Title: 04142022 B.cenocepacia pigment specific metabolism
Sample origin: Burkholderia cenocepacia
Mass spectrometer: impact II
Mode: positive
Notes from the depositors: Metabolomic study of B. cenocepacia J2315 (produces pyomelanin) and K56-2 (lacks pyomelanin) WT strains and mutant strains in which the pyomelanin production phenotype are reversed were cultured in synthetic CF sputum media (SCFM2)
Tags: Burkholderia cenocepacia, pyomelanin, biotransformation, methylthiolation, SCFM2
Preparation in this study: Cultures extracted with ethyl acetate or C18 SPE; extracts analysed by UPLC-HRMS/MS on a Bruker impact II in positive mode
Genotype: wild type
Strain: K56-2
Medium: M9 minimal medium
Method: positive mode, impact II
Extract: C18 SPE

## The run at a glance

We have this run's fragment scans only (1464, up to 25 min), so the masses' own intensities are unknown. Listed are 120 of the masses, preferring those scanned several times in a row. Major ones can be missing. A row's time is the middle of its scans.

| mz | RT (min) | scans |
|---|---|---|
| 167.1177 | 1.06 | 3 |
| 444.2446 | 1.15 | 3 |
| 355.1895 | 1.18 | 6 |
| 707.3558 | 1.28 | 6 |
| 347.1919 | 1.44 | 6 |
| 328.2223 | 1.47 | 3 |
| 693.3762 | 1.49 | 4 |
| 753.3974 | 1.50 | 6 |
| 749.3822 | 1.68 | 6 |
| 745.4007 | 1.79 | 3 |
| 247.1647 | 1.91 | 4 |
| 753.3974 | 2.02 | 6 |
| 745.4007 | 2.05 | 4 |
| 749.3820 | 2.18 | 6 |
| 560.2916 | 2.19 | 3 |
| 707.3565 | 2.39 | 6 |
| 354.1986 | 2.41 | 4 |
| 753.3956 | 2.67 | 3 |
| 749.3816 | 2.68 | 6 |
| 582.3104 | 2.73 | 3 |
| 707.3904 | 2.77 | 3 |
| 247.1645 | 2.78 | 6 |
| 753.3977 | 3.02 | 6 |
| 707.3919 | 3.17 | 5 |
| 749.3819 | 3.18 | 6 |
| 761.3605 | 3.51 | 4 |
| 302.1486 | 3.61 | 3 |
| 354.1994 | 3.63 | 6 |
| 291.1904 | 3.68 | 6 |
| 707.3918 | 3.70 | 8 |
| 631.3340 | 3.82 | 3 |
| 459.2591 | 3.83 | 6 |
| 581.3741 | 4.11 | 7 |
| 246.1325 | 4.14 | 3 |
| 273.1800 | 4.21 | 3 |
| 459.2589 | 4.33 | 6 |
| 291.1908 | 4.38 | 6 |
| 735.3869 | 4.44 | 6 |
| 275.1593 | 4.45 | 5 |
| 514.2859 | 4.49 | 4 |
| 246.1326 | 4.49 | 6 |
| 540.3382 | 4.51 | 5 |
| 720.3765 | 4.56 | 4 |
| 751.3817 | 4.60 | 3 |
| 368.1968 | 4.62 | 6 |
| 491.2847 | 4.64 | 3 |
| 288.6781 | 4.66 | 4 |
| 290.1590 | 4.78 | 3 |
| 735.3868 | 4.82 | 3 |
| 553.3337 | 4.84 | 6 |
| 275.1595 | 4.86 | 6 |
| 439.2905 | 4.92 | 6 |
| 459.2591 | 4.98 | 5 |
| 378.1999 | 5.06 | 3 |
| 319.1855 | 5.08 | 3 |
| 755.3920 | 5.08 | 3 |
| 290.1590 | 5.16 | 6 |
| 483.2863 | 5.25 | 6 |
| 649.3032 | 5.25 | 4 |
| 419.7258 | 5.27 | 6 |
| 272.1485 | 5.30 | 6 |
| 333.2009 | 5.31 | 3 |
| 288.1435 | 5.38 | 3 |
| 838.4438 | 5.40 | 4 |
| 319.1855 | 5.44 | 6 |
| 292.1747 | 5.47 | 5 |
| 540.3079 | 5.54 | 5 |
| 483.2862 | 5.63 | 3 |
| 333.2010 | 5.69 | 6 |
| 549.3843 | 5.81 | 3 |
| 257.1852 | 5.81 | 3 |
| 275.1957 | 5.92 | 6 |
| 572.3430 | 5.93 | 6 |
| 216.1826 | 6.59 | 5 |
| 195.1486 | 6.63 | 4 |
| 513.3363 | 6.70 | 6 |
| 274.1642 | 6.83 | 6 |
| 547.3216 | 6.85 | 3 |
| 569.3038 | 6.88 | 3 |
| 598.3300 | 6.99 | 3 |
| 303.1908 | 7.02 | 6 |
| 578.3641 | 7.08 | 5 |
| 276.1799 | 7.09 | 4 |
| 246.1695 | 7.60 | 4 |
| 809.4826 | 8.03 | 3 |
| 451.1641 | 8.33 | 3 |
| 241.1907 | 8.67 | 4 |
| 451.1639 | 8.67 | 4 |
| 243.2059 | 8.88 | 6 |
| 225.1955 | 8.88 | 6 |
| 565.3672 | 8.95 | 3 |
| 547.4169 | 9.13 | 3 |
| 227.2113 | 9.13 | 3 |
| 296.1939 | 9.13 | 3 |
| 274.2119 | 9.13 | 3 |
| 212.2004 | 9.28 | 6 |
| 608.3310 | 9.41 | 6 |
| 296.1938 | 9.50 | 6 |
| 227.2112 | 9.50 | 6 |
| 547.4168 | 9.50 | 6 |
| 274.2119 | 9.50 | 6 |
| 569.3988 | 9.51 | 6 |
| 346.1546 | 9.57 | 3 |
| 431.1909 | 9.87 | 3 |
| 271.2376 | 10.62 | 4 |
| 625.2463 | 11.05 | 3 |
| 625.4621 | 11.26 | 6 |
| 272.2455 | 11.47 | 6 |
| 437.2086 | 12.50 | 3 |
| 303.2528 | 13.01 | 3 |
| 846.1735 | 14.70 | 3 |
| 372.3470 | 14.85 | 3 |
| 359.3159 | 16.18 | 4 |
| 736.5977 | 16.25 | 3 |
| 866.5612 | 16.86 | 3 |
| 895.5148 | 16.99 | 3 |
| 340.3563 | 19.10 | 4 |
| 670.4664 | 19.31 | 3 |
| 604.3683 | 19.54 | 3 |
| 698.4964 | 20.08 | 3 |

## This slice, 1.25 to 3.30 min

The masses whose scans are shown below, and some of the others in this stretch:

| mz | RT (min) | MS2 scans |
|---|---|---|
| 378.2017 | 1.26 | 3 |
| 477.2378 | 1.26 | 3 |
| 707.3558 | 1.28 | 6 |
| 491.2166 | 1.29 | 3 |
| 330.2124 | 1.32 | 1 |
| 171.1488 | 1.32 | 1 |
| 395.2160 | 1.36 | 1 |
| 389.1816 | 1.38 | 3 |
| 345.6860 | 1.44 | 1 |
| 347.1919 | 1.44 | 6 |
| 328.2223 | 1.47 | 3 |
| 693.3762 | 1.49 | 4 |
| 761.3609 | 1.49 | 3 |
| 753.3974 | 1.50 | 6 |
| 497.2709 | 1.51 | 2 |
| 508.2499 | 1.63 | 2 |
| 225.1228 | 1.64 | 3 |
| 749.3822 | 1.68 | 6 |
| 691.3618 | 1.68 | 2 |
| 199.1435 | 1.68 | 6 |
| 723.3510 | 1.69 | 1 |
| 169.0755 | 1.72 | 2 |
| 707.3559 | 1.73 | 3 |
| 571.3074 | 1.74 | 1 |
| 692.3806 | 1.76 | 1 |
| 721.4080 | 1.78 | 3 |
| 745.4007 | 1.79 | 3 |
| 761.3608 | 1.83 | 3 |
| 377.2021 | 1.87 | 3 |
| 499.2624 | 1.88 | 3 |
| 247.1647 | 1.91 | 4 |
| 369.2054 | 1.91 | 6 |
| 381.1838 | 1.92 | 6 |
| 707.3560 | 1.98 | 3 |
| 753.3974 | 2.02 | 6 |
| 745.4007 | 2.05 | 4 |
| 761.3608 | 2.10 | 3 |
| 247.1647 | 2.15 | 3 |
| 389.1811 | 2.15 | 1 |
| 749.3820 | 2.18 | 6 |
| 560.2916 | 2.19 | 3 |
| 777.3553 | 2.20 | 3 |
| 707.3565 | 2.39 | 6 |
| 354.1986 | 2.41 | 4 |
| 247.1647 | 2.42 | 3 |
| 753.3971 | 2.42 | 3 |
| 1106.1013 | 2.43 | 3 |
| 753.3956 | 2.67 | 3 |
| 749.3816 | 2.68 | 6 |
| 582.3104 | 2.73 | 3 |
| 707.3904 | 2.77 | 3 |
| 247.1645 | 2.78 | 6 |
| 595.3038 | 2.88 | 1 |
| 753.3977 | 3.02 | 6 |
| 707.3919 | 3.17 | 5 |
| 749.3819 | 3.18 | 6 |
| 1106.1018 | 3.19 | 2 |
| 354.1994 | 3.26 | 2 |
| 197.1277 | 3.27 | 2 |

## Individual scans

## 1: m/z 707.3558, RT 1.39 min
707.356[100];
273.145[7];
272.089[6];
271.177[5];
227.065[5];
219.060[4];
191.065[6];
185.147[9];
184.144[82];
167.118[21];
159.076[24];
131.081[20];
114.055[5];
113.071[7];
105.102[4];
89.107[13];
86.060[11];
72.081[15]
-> Ion C28H51N8O13+, likely [M+H]+ of C28H50N8O13; structure open. This scan alone may not settle the call. Estimated probability 0.88.

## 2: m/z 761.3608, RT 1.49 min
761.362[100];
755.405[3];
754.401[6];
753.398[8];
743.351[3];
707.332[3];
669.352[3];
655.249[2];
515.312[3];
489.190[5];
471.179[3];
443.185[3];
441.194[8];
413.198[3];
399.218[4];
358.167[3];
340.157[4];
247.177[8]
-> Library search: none. Formula: undetermined. Mass differences fit H2O to 743.351, 3 H2O to 707.332.

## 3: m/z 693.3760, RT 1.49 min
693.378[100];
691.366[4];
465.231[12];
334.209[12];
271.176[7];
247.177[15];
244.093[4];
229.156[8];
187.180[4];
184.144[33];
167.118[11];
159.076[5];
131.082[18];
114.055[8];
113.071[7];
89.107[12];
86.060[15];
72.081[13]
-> Best ion formula, uncertain: C28H53N8O12+. Estimated probability 0.74.

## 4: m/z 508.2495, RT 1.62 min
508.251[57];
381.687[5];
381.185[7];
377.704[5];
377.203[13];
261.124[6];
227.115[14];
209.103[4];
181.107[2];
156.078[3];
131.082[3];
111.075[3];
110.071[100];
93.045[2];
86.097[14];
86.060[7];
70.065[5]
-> Ion C22H34N7O7+, likely [M+H]+ of C22H33N7O7; structure open. This scan alone may not settle the call. Estimated probability 0.79.
Structure candidates for C22H33N7O7 [M+H]+, most likely first: CCC(C)C(NC(=O)CNC(=O)C1CCC(=O)N1)C(=O)NC(Cc1cnc[nH]1)C(=O)NC(C)C(=O)O (in silico) 15%; something else 85%

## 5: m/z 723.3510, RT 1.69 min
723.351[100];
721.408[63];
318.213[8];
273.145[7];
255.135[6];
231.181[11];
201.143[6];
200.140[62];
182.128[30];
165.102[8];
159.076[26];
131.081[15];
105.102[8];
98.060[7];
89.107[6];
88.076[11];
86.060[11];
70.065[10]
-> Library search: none. Formula: undetermined. Low-mass fragments fit 159.076 C6H11N2O3+, 131.081 C5H11N2O2+, 88.076 C4H10NO+, 86.060 C4H8NO+, 70.065 C4H8N+.

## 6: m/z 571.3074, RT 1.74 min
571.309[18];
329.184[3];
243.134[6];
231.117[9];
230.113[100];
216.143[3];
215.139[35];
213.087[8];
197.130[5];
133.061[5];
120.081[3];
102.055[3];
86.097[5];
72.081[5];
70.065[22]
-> Ion C25H43N6O9+, likely [M+H]+ of C25H42N6O9; structure open. This scan alone may not settle the call. Estimated probability 0.88.
Structure candidates for C25H42N6O9 [M+H]+, most likely first: CCC(C)C(NC(=O)C(N)CCC(=O)O)C(=O)NC(C(=O)N1CCCC1C(=O)NC(CC(N)=O)C(=O)O)C(C)C 40%; something else 60%

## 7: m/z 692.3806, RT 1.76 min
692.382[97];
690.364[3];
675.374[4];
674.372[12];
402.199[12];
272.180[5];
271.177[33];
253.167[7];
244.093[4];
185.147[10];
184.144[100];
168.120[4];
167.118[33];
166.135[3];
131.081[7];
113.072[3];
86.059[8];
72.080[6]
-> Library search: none. Formula candidates: C29H54N7O12+ 0.13; C41H50N5O5+ 0.09. Mass differences fit H2O to 674.372. Low-mass fragments fit 131.081 C5H11N2O2+, 86.059 C4H8NO+, 72.080 C4H10N+.

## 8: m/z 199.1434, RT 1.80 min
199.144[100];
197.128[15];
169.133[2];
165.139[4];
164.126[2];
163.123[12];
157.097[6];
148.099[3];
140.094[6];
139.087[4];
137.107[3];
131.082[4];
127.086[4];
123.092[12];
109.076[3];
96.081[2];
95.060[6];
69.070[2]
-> Best ion formula, uncertain: C10H19N2O2+. Estimated probability 0.76.

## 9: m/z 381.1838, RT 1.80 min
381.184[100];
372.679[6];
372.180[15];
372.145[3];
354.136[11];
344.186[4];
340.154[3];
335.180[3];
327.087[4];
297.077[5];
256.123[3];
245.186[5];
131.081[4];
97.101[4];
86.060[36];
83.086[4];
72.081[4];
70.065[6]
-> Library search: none. Formula: undetermined. Low-mass fragments fit 131.081 C5H11N2O2+, 86.060 C4H8NO+, 83.086 C6H11+, 72.081 C4H10N+, 70.065 C4H8N+.

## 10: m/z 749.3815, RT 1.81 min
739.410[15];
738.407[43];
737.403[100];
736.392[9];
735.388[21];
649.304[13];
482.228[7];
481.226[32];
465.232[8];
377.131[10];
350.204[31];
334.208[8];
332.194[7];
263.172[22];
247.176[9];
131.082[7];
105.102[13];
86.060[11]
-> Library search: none. Formula: undetermined. Low-mass fragments fit 131.082 C5H11N2O2+, 105.102 C4H13N2O+, 86.060 C4H8NO+.

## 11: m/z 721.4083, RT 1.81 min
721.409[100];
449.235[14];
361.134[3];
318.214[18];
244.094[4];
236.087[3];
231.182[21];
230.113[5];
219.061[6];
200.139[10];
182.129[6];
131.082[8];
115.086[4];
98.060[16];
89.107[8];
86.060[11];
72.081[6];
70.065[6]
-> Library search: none. Formula: undetermined. Low-mass fragments fit 98.060 C5H8NO+, 89.107 C4H13N2+, 86.060 C4H8NO+, 72.081 C4H10N+, 70.065 C4H8N+.

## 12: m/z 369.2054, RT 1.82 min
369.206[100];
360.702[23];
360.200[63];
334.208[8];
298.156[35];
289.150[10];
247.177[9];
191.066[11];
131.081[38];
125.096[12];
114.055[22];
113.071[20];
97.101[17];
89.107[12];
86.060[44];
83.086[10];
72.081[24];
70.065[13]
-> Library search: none. Formula: undetermined. Low-mass fragments fit 131.081 C5H11N2O2+, 114.055 C5H8NO2+, 113.071 C5H9N2O+, 86.060 C4H8NO+, 72.081 C4H10N+.

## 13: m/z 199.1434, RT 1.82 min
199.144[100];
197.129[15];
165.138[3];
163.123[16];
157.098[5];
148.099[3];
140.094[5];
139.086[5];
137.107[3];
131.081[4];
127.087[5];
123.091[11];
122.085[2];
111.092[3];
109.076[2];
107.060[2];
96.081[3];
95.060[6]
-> Ion C10H19N2O2+, likely [M+H]+ of C10H18N2O2; structure open. This scan alone may not settle the call. Estimated probability 0.79.

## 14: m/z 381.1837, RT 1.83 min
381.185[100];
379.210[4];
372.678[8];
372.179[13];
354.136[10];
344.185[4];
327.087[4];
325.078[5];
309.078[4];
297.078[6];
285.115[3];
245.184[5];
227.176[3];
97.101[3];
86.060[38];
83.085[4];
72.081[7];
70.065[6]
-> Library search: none. Formula: undetermined. Low-mass fragments fit 97.101 C7H13+, 86.060 C4H8NO+, 83.085 C6H11+, 72.081 C4H10N+, 70.065 C4H8N+.

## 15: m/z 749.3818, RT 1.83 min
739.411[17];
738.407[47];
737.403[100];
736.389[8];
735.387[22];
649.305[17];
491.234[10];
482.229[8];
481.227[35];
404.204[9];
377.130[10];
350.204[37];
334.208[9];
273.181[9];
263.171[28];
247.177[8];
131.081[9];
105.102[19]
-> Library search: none. Formula: undetermined. Low-mass fragments fit 131.081 C5H11N2O2+, 105.102 C4H13N2O+.

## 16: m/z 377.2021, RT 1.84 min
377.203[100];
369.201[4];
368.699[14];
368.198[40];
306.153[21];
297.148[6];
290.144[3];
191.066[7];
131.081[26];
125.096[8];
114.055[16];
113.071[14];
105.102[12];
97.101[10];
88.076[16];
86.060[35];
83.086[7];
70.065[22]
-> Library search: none. Formula: undetermined. Low-mass fragments fit 131.081 C5H11N2O2+, 114.055 C5H8NO2+, 88.076 C4H10NO+, 86.060 C4H8NO+, 70.065 C4H8N+.

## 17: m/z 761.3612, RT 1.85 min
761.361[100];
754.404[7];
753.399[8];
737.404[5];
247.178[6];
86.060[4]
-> Best ion formula, uncertain: C29H54N8NaO14+. This ion alone may not settle the call.

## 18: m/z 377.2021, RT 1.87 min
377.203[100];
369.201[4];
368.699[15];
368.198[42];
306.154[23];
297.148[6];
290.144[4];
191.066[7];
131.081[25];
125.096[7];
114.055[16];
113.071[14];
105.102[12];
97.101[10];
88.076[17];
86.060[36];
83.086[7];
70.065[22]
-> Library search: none. Formula: undetermined. Low-mass fragments fit 131.081 C5H11N2O2+, 114.055 C5H8NO2+, 88.076 C4H10NO+, 86.060 C4H8NO+, 70.065 C4H8N+.

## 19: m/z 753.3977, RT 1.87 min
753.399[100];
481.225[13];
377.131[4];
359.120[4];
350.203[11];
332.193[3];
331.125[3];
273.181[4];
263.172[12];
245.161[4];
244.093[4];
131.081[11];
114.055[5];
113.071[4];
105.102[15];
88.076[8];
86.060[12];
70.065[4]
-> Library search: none. Formula: undetermined. Low-mass fragments fit 131.081 C5H11N2O2+, 114.055 C5H8NO2+, 105.102 C4H13N2O+, 88.076 C4H10NO+, 86.060 C4H8NO+.

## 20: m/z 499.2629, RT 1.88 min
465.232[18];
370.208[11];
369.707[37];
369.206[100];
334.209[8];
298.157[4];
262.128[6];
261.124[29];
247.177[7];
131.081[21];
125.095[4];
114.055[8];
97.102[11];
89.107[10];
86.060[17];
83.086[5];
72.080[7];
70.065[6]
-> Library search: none. Formula: undetermined. Low-mass fragments fit 131.081 C5H11N2O2+, 114.055 C5H8NO2+, 97.102 C7H13+, 89.107 C4H13N2+, 86.060 C4H8NO+.

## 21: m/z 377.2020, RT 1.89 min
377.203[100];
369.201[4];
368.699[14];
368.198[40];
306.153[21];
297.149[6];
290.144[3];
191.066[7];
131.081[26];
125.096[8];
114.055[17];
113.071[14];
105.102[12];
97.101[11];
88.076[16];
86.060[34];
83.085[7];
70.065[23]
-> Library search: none. Formula: undetermined. Low-mass fragments fit 131.081 C5H11N2O2+, 114.055 C5H8NO2+, 88.076 C4H10NO+, 86.060 C4H8NO+, 70.065 C4H8N+.

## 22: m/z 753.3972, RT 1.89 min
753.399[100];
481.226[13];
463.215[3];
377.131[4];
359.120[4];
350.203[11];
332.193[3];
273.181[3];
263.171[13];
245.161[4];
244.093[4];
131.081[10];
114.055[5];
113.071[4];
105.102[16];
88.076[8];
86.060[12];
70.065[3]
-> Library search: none. Formula: undetermined. Low-mass fragments fit 131.081 C5H11N2O2+, 114.055 C5H8NO2+, 105.102 C4H13N2O+, 88.076 C4H10NO+, 86.060 C4H8NO+.

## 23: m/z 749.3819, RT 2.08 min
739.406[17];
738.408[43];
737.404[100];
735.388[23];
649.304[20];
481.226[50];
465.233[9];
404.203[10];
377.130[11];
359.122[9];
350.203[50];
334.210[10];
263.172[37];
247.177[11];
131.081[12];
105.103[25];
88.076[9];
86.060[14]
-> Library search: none. Formula: undetermined. Low-mass fragments fit 131.081 C5H11N2O2+, 105.103 C4H13N2O+, 88.076 C4H10NO+, 86.060 C4H8NO+.

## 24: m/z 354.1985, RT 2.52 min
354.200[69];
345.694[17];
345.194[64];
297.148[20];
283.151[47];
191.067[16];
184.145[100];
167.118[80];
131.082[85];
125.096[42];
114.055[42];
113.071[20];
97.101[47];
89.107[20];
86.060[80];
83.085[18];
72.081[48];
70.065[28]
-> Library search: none. Formula: undetermined. Low-mass fragments fit 125.096 C8H13O+, 114.055 C5H8NO2+, 97.101 C7H13+, 86.060 C4H8NO+, 72.081 C4H10N+.

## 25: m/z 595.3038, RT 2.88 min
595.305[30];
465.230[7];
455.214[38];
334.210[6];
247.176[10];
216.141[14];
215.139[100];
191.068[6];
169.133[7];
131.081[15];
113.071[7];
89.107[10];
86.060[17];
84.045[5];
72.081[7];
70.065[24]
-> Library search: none. Formula: undetermined. Low-mass fragments fit 131.081 C5H11N2O2+, 89.107 C4H13N2+, 86.060 C4H8NO+, 72.081 C4H10N+, 70.065 C4H8N+.

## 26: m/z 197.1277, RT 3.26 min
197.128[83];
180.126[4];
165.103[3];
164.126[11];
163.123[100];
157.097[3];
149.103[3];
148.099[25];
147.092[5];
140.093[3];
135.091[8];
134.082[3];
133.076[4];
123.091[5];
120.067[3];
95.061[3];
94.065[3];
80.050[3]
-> Ion C10H17N2O2+, likely [M+H]+ of C10H16N2O2; structure open.

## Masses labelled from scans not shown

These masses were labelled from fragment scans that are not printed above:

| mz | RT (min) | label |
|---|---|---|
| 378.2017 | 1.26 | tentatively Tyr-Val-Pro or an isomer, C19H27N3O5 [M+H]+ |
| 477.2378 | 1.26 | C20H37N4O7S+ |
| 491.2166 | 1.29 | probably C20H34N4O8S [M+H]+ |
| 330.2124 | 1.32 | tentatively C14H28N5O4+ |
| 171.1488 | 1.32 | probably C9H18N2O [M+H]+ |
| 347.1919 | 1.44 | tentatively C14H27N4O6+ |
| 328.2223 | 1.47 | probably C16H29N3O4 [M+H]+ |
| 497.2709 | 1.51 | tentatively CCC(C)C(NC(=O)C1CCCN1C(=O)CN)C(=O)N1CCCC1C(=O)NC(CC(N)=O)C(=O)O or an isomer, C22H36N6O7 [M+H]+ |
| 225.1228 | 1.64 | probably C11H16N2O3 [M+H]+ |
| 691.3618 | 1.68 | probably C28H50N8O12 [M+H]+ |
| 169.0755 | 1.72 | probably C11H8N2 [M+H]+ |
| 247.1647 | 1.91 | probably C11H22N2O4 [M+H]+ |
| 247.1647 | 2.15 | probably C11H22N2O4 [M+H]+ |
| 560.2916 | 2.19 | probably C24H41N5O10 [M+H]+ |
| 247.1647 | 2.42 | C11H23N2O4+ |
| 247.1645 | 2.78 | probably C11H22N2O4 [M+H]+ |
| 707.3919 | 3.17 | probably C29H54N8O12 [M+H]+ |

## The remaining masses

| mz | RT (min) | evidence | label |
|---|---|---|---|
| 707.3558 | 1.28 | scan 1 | probably C28H50N8O13 [M+H]+ |
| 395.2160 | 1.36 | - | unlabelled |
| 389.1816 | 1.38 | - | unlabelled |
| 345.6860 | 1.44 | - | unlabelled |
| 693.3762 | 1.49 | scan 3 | tentatively C28H53N8O12+ |
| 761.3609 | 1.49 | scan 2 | unlabelled |
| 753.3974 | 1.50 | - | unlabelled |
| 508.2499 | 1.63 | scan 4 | probably C22H33N7O7 [M+H]+ |
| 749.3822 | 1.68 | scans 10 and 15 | unlabelled |
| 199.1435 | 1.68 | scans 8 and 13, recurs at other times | probably C10H18N2O2 [M+H]+ (perhaps background, or a peak's tail) |
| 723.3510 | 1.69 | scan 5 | unlabelled |
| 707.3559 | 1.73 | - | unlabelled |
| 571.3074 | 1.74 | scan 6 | probably C25H42N6O9 [M+H]+ |
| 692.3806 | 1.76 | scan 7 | unlabelled |
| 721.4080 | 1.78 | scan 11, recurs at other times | unlabelled (perhaps background, or a peak's tail) |
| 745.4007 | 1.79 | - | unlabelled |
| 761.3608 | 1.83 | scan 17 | tentatively C29H54N8NaO14+ |
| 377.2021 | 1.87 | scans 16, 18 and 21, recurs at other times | unlabelled (perhaps background, or a peak's tail) |
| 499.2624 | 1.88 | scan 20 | unlabelled |
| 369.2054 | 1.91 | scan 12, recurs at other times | unlabelled (perhaps background, or a peak's tail) |
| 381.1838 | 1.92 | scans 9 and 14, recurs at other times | unlabelled (perhaps background, or a peak's tail) |
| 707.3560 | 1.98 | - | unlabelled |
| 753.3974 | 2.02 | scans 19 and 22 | unlabelled |
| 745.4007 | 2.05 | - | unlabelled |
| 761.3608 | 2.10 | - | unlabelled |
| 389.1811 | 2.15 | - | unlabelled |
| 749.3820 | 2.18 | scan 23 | unlabelled |
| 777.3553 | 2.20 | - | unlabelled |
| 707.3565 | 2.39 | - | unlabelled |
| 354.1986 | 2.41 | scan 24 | unlabelled |
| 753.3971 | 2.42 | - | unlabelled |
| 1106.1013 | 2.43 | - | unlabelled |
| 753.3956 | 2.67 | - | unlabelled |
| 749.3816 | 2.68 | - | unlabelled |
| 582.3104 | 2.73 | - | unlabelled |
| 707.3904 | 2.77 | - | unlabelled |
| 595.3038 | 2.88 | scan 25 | unlabelled |
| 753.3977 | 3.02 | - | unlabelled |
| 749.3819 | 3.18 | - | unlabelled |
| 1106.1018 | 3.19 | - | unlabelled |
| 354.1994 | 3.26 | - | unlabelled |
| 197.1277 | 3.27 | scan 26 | probably C10H16N2O2 [M+H]+ |